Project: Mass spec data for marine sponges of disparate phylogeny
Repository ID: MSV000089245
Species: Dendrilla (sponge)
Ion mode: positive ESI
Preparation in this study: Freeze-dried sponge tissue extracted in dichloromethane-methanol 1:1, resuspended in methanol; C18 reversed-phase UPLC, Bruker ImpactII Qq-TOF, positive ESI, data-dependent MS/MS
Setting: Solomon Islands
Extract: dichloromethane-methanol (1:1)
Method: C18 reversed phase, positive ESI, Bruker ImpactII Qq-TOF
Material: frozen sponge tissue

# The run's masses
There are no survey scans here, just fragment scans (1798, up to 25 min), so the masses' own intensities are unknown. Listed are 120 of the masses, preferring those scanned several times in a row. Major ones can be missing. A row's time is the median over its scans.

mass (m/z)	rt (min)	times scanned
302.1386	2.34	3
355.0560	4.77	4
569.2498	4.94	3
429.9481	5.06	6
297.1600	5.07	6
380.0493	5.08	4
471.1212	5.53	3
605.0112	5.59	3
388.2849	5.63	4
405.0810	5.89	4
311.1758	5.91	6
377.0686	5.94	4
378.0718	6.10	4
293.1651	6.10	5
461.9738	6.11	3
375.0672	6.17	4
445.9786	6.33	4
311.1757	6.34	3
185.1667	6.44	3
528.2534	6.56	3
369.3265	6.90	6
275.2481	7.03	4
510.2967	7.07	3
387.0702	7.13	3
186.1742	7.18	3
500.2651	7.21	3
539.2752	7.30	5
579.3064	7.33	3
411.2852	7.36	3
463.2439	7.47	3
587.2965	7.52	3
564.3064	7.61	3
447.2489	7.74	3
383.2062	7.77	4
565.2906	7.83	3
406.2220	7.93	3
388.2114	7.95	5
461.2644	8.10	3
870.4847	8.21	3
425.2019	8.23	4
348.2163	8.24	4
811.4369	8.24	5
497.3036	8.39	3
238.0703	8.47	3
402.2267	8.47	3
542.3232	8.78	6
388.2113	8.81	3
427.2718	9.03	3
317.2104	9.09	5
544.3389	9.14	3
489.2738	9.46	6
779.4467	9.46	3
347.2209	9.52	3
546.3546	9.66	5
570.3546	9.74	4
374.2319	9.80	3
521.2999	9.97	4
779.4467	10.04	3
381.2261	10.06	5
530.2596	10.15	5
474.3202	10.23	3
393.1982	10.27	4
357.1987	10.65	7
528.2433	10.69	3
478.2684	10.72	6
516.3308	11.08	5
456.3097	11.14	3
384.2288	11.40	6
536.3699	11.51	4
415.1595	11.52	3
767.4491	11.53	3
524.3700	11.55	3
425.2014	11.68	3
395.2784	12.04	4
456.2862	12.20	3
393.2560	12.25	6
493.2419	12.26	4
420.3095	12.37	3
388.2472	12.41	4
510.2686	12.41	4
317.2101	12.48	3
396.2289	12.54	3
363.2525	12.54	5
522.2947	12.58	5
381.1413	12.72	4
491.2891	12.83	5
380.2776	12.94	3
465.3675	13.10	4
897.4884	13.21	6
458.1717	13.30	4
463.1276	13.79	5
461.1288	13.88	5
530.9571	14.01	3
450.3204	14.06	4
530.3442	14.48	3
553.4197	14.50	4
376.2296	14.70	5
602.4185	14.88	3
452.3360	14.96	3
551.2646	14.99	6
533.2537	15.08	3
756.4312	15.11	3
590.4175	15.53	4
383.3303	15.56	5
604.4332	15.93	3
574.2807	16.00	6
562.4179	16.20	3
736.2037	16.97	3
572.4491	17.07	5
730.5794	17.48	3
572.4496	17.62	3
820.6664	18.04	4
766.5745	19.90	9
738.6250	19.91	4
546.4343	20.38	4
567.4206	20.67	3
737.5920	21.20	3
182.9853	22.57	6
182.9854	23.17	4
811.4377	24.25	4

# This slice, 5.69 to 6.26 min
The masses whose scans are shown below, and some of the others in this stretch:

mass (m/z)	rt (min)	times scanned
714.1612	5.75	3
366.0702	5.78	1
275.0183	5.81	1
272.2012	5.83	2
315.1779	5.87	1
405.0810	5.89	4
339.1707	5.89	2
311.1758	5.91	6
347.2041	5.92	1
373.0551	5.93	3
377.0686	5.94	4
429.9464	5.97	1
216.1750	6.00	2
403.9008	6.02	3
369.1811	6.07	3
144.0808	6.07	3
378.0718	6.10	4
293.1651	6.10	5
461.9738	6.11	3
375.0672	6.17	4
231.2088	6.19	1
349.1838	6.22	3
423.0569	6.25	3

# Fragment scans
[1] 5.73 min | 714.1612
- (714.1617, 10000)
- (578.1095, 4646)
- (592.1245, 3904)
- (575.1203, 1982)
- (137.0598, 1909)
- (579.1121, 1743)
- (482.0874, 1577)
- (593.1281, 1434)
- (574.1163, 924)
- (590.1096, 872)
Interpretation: Likely formula C40H27NO12 ([M+H]+, ion C40H28NO12+). Confidence 0.96. Class: Naphthalenes.
Chance of each structure for C40H27NO12 [M+H]+: O=C1C(c2ccc(O)c(O)c2)=c2c(c3c(n2CCc2ccc(O)c(O)c2)=C(c2ccc(O)c(O)c2)C(=O)c2cc(O)c(O)cc2-3)-c2cc(O)c(O)cc21: 0.29; O=C1C(c2ccc(O)c(O)c2)=c2c(c3c(n2CCc2ccc(O)c(O)c2)=C(c2ccc(O)c(O)c2)C(=O)c2c-3ccc(O)c2O)-c2cc(O)c(O)cc21: 0.08; none of these: 0.63
Peak formulas, by exact mass: 137.0598 C8H9O2+; 482.0874 C27H16NO8+; 575.1203 C33H21NO9+•; 592.1245 C33H22NO10+ loss of C7H6O2; 714.1617 precursor

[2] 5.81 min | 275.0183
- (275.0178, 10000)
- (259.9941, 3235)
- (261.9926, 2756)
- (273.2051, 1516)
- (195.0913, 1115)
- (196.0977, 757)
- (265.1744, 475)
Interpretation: Likely formula C13H11BrN2 ([M+H]+, ion C13H12BrN2+).

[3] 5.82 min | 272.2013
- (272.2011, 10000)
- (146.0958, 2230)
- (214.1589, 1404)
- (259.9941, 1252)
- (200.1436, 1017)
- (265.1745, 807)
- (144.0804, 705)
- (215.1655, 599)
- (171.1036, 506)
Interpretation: Likely formula C18H25NO ([M+H]+, ion C18H26NO+). Confidence 0.81.
Peak formulas, by exact mass: 144.0804 C10H10N+ loss of C8H16O; 146.0958 C10H12N+ loss of C8H14O; 171.1036 C12H13N+•; 200.1436 C14H18N+ loss of C4H8O; 214.1589 C15H20N+ loss of C3H6O; 215.1655 C15H21N+•; 272.2011 precursor

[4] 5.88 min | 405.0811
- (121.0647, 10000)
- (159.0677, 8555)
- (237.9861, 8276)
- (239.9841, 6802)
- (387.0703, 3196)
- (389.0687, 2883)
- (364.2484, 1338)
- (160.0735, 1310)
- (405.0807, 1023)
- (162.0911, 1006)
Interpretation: Mass differences fit H2O to 387.0703. Small ions: 121.0647 C8H9O+. Tentative formulas, best first: C13H18N4O9P+, score 0.14.

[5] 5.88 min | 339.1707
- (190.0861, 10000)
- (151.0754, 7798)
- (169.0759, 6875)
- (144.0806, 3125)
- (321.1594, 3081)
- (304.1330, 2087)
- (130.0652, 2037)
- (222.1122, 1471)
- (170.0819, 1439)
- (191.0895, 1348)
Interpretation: Likely formula C20H22N2O3 ([M+H]+, ion C20H23N2O3+). Confidence 0.99.
Peak formulas, by exact mass: 130.0652 C9H8N+; 144.0806 C10H10N+ loss of C10H13NO3; 151.0754 C9H11O2+ loss of C11H12N2O; 169.0759 C11H9N2+ loss of C9H14O3; 190.0861 C11H12NO2+ loss of C9H11NO; 222.1122 C12H16NO3+ loss of C8H7N; 304.1330 C20H18NO2+ loss of H2O + NH3; 321.1594 C20H21N2O2+ loss of H2O

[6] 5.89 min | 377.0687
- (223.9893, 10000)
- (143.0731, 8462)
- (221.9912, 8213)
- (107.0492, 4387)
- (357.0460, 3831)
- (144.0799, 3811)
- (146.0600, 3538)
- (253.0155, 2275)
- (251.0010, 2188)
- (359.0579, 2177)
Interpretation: Likely metal adduct ion. Confidence 0.56.

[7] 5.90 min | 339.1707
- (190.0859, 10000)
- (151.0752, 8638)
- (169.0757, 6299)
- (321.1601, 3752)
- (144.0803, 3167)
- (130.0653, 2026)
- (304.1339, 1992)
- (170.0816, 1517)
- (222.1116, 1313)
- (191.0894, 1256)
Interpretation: Likely formula C20H22N2O3 ([M+H]+, ion C20H23N2O3+). Confidence 0.99.
Peak formulas, by exact mass: 130.0653 C9H8N+; 144.0803 C10H10N+ loss of C10H13NO3; 151.0752 C9H11O2+ loss of C11H12N2O; 169.0757 C11H9N2+ loss of C9H14O3; 190.0859 C11H12NO2+ loss of C9H11NO; 222.1116 C12H16NO3+ loss of C8H7N; 321.1601 C20H21N2O2+ loss of H2O

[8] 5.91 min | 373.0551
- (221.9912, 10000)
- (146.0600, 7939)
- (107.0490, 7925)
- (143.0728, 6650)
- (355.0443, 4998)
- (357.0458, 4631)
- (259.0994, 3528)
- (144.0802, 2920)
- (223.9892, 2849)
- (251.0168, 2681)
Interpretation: Likely formula C18H17BrN2O2 ([M+H]+, ion C18H18BrN2O2+). Confidence 0.94.
Peak formulas, by exact mass: 107.0490 C7H7O+; 143.0728 C10H9N+•; 144.0802 C10H10N+; 146.0600 C9H8NO+; 221.9912 C10H9BrN+ loss of C8H9NO2; 251.0168 C11H12BrN2+ loss of C7H6O2; 259.0994 C18H13NO+•; 355.0443 C18H16BrN2O+ loss of H2O

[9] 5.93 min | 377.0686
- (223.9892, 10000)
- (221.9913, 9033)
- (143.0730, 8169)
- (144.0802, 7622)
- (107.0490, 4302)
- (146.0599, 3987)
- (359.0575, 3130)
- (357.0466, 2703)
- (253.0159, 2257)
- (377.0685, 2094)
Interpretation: Likely metal adduct ion. Confidence 0.56.

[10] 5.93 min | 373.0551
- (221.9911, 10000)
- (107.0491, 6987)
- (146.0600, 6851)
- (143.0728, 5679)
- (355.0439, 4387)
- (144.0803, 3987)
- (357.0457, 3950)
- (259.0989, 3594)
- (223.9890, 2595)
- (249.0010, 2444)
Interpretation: Likely formula C18H17BrN2O2 ([M+H]+, ion C18H18BrN2O2+). Confidence 0.94.
Peak formulas, by exact mass: 107.0491 C7H7O+; 143.0728 C10H9N+•; 144.0803 C10H10N+; 146.0600 C9H8NO+; 221.9911 C10H9BrN+ loss of C8H9NO2; 249.0010 C11H10BrN2+ loss of C7H8O2; 259.0989 C18H13NO+•; 355.0439 C18H16BrN2O+ loss of H2O

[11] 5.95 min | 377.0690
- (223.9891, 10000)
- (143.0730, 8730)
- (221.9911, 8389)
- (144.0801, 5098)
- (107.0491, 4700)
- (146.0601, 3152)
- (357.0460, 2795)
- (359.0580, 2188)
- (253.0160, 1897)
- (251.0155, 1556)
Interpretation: Likely metal adduct ion. Confidence 0.56.

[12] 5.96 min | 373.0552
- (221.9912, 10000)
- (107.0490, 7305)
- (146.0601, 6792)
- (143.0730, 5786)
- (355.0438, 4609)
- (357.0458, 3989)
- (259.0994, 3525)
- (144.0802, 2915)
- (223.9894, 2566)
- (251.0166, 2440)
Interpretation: Likely formula C18H17BrN2O2 ([M+H]+, ion C18H18BrN2O2+). Confidence 0.94.
Peak formulas, by exact mass: 107.0490 C7H7O+; 143.0730 C10H9N+•; 144.0802 C10H10N+; 146.0601 C9H8NO+; 221.9912 C10H9BrN+ loss of C8H9NO2; 251.0166 C11H12BrN2+ loss of C7H6O2; 259.0994 C18H13NO+•; 355.0438 C18H16BrN2O+ loss of H2O

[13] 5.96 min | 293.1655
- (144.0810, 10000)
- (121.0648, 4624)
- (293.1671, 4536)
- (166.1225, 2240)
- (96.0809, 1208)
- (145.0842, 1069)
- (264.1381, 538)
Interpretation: Ion formula C19H21N2O+; adduct and structure open. Confidence 0.90. Class: Indoles and derivatives.
Peak formulas, by exact mass: 96.0809 C6H10N+ loss of C13H11NO; 121.0648 C8H9O+ loss of C11H12N2; 144.0810 C10H10N+ loss of C9H11NO; 166.1225 C10H16NO+ loss of C9H5N; 264.1381 C18H18NO+ loss of CH3N; 293.1671 precursor

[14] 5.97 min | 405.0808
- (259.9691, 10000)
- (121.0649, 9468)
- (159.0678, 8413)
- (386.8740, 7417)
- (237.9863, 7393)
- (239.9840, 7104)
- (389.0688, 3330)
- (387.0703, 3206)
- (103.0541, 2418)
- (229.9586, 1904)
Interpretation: Mass differences fit H2O to 387.0703. Small ions: 121.0649 C8H9O+, 103.0541 C8H7+. Tentative formulas, best first: C13H18N4O9P+, score 0.12.

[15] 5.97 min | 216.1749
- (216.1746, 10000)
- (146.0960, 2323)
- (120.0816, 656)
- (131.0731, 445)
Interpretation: Ion formula C15H22N+; adduct and structure open. Confidence 0.97.
Peak formulas, by exact mass: 131.0731 C9H9N+•; 146.0960 C10H12N+ loss of C5H10; 216.1746 precursor

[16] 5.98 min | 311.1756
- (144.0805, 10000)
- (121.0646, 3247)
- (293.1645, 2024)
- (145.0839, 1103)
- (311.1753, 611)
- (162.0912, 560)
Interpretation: Likely formula C19H22N2O2 ([M+H]+, ion C19H23N2O2+). Confidence 0.93. Class: Indoles and derivatives.
Chance of each structure for C19H22N2O2 [M+H]+: COc1ccc(C(O)CNCCc2c[nH]c3ccccc23)cc1 (in silico): 0.15; COc1ccc(CC2NCCC3(O)c4ccccc4NC23)cc1 (in silico): 0.03; none of these: 0.82
Peak formulas, by exact mass: 121.0646 C8H9O+ loss of C11H14N2O; 144.0805 C10H10N+ loss of C9H13NO2; 162.0912 C10H12NO+ loss of C9H11NO; 293.1645 C19H21N2O+ loss of H2O; 311.1753 precursor

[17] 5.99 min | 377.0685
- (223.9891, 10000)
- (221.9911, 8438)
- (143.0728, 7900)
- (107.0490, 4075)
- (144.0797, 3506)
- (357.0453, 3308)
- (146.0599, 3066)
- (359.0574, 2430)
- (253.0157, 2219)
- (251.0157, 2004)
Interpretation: Likely metal adduct ion. Confidence 0.56.

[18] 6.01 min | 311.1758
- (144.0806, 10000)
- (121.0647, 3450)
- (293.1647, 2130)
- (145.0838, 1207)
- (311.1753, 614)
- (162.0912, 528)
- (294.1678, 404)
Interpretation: Likely formula C19H22N2O2 ([M+H]+, ion C19H23N2O2+). Confidence 0.93. Class: Indoles and derivatives.
Chance of each structure for C19H22N2O2 [M+H]+: COc1ccc(C(O)CNCCc2c[nH]c3ccccc23)cc1 (in silico): 0.15; COc1ccc(CC2NCCC3(O)c4ccccc4NC23)cc1 (in silico): 0.03; none of these: 0.82
Peak formulas, by exact mass: 121.0647 C8H9O+ loss of C11H14N2O; 144.0806 C10H10N+ loss of C9H13NO2; 162.0912 C10H12NO+ loss of C9H11NO; 293.1647 C19H21N2O+ loss of H2O; 311.1753 precursor

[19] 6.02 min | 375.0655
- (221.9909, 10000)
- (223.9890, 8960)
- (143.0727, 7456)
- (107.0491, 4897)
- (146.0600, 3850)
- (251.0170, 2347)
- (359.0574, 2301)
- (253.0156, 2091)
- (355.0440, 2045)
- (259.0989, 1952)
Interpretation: Small ions: 107.0491 C7H7O+.

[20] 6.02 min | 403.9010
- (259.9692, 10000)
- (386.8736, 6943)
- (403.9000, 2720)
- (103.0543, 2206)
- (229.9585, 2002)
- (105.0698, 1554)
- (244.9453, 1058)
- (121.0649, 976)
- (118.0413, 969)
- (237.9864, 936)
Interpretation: Likely inorganic or metal-containing ion. Confidence 0.80.

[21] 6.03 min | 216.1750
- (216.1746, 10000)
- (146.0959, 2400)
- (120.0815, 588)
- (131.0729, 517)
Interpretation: Ion formula C15H22N+; adduct and structure open. Confidence 0.97.
Peak formulas, by exact mass: 131.0729 C9H9N+•; 146.0959 C10H12N+ loss of C5H10; 216.1746 precursor

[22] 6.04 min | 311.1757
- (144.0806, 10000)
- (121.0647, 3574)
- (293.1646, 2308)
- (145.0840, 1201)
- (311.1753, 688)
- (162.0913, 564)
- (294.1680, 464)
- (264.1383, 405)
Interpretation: Likely formula C19H22N2O2 ([M+H]+, ion C19H23N2O2+). Confidence 0.93. Class: Indoles and derivatives.
Chance of each structure for C19H22N2O2 [M+H]+: COc1ccc(C(O)CNCCc2c[nH]c3ccccc23)cc1 (in silico): 0.15; COc1ccc(CC2NCCC3(O)c4ccccc4NC23)cc1 (in silico): 0.03; none of these: 0.82
Peak formulas, by exact mass: 121.0647 C8H9O+ loss of C11H14N2O; 144.0806 C10H10N+ loss of C9H13NO2; 162.0913 C10H12NO+ loss of C9H11NO; 264.1383 C18H18NO+ loss of CH5NO; 293.1646 C19H21N2O+ loss of H2O; 311.1753 precursor

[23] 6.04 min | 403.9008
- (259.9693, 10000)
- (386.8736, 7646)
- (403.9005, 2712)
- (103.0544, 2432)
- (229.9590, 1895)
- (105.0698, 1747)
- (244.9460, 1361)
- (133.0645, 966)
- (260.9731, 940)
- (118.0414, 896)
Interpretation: Likely inorganic or metal-containing ion. Confidence 0.80.

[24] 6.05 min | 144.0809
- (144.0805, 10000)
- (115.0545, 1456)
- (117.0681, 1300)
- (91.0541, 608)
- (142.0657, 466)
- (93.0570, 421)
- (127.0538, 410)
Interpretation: Ion formula C10H10N+; adduct and structure open. This scan alone may not settle the call. Confidence 0.98.
Peak formulas, by exact mass: 91.0541 C7H7+ loss of C3H3N; 93.0570 C6H7N+•; 115.0545 C9H7+ loss of CH3N; 127.0538 C10H7+ loss of NH3; 144.0805 precursor

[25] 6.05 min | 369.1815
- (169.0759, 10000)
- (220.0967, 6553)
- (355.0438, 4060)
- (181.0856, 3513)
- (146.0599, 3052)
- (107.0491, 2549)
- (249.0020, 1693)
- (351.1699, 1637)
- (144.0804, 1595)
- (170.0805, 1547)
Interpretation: Likely formula C21H24N2O4 ([M+H]+, ion C21H25N2O4+). Confidence 0.78.
Peak formulas, by exact mass: 107.0491 C7H7O+; 144.0804 C10H10N+; 146.0599 C9H8NO+; 169.0759 C11H9N2+; 181.0856 C10H13O3+ loss of C11H12N2O; 220.0967 C12H14NO3+ loss of C9H11NO; 351.1699 C21H23N2O3+ loss of H2O

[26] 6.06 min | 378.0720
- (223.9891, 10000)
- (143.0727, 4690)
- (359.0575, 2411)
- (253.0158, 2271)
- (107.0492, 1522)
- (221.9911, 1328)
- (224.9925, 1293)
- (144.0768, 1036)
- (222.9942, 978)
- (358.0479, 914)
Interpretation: Small ions: 107.0492 C7H7O+. Tentative formulas, best first: C14H17N3NaO6S+, score 0.14.

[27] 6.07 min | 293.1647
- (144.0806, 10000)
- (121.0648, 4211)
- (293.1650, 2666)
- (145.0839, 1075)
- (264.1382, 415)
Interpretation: Ion formula C19H21N2O+; adduct and structure open. Confidence 0.90. Class: Indoles and derivatives.
Peak formulas, by exact mass: 121.0648 C8H9O+ loss of C11H12N2; 144.0806 C10H10N+ loss of C9H11NO; 264.1382 C18H18NO+ loss of CH3N; 293.1650 precursor

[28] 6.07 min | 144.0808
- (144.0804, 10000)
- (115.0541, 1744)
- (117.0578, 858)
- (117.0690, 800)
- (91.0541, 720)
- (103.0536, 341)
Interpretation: Ion formula C10H10N+; adduct and structure open. Confidence 1.00.
Peak formulas, by exact mass: 91.0541 C7H7+ loss of C3H3N; 103.0536 C8H7+ loss of C2H3N; 115.0541 C9H7+ loss of CH3N; 117.0578 C8H7N+•; 117.0690 C9H9+ loss of HCN; 144.0804 precursor

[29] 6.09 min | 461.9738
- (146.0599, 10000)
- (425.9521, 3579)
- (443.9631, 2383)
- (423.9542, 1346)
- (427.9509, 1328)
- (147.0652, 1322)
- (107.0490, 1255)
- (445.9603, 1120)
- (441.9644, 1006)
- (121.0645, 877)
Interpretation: Likely inorganic or metal-containing ion. Confidence 0.80.

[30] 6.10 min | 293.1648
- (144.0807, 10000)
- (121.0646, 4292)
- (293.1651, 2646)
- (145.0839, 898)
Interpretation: Ion formula C19H21N2O+; adduct and structure open. Confidence 0.90. Class: Indoles and derivatives.
Peak formulas, by exact mass: 121.0646 C8H9O+ loss of C11H12N2; 144.0807 C10H10N+ loss of C9H11NO; 293.1651 precursor

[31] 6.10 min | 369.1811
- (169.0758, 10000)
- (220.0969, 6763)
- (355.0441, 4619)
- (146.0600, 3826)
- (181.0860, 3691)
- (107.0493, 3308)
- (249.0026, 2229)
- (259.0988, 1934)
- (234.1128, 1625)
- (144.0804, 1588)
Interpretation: Likely formula C21H24N2O4 ([M+H]+, ion C21H25N2O4+). Confidence 0.78.
Peak formulas, by exact mass: 107.0493 C7H7O+; 144.0804 C10H10N+; 146.0600 C9H8NO+; 169.0758 C11H9N2+; 181.0860 C10H13O3+ loss of C11H12N2O; 220.0969 C12H14NO3+ loss of C9H11NO; 234.1128 C13H16NO3+ loss of C8H9NO; 259.0988 C18H13NO+•

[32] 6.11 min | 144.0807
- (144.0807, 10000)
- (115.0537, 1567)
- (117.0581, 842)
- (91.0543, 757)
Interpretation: Ion formula C10H10N+; adduct and structure open. Confidence 1.00.
Peak formulas, by exact mass: 91.0543 C7H7+ loss of C3H3N; 115.0537 C9H7+ loss of CH3N; 144.0807 precursor

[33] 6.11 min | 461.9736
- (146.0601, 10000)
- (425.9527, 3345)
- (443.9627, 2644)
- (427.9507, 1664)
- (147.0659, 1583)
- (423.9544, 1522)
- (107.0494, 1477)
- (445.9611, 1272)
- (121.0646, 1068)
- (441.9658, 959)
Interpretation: Likely inorganic or metal-containing ion. Confidence 0.80.

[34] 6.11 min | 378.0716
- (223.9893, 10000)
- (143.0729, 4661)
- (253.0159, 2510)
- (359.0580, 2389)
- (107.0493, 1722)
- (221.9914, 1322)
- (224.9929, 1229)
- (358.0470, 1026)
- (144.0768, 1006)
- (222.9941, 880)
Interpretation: Small ions: 107.0493 C7H7O+.

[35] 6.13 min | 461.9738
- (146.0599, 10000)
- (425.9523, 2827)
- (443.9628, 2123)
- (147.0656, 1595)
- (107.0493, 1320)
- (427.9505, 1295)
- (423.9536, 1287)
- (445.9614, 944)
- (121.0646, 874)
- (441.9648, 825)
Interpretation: Likely inorganic or metal-containing ion. Confidence 0.80.

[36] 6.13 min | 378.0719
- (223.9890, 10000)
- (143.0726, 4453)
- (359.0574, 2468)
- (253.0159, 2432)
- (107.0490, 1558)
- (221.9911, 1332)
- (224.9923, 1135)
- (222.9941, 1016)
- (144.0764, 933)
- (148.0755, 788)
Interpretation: Small ions: 107.0490 C7H7O+.

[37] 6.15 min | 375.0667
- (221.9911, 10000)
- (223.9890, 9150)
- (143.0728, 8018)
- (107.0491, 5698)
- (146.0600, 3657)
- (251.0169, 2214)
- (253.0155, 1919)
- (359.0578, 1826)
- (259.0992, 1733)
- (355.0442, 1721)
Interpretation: Best ion formula, uncertain: C18H20BrN2O2+. Confidence 0.60.
Peak formulas, by exact mass: 107.0491 C7H7O+; 143.0728 C10H9N+•; 146.0600 C9H8NO+; 221.9911 C10H9BrN+ loss of C8H11NO2; 251.0169 C11H12BrN2+ loss of C7H8O2

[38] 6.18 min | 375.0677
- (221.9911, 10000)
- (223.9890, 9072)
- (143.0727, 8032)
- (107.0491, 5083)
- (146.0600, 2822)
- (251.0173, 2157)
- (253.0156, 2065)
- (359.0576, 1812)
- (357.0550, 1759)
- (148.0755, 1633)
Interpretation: Best ion formula, uncertain: C18H20BrN2O2+. Confidence 0.60.
Peak formulas, by exact mass: 107.0491 C7H7O+; 143.0727 C10H9N+•; 146.0600 C9H8NO+; 148.0755 C9H10NO+; 221.9911 C10H9BrN+ loss of C8H11NO2; 251.0173 C11H12BrN2+ loss of C7H8O2

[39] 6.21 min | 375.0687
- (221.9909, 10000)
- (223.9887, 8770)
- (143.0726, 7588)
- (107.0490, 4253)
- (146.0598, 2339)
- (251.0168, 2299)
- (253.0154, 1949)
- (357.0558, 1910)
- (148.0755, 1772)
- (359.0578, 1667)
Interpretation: Best ion formula, uncertain: C18H20BrN2O2+. Confidence 0.60.
Peak formulas, by exact mass: 107.0490 C7H7O+; 143.0726 C10H9N+•; 146.0598 C9H8NO+; 148.0755 C9H10NO+; 221.9909 C10H9BrN+ loss of C8H11NO2; 251.0168 C11H12BrN2+ loss of C7H8O2

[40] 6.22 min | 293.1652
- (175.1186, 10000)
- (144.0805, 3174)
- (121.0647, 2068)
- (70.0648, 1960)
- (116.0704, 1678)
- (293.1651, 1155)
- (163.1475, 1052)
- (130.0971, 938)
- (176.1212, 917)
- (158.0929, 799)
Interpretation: Best ion formula, uncertain: C19H21N2O+. This scan alone may not settle the call. Some main peaks are unassigned, so the spectrum may be mixed.

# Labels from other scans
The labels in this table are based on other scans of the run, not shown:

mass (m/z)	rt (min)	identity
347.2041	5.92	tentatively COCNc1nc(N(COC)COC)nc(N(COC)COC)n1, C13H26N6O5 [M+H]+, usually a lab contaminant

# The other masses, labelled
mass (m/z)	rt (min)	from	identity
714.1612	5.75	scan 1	probably C40H27NO12 [M+H]+
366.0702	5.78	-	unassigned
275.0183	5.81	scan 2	probably C13H11BrN2 [M+H]+
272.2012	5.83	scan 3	probably C18H25NO [M+H]+
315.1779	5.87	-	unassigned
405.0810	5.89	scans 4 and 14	unassigned
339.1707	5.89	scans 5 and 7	probably C20H22N2O3 [M+H]+
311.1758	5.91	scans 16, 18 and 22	probably C19H22N2O2 [M+H]+
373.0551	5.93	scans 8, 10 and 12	probably C18H17BrN2O2 [M+H]+
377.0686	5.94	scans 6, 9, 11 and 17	probably a metal adduct ion
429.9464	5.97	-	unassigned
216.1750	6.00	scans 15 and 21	C15H22N+
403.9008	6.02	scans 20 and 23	probably an inorganic or metal-containing ion
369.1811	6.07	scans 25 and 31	probably C21H24N2O4 [M+H]+
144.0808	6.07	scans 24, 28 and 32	probably C10H10N+
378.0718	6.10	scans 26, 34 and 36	unassigned
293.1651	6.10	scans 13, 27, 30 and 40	C19H21N2O+
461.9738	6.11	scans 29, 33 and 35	probably an inorganic or metal-containing ion
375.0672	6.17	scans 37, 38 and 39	tentatively C18H20BrN2O2+
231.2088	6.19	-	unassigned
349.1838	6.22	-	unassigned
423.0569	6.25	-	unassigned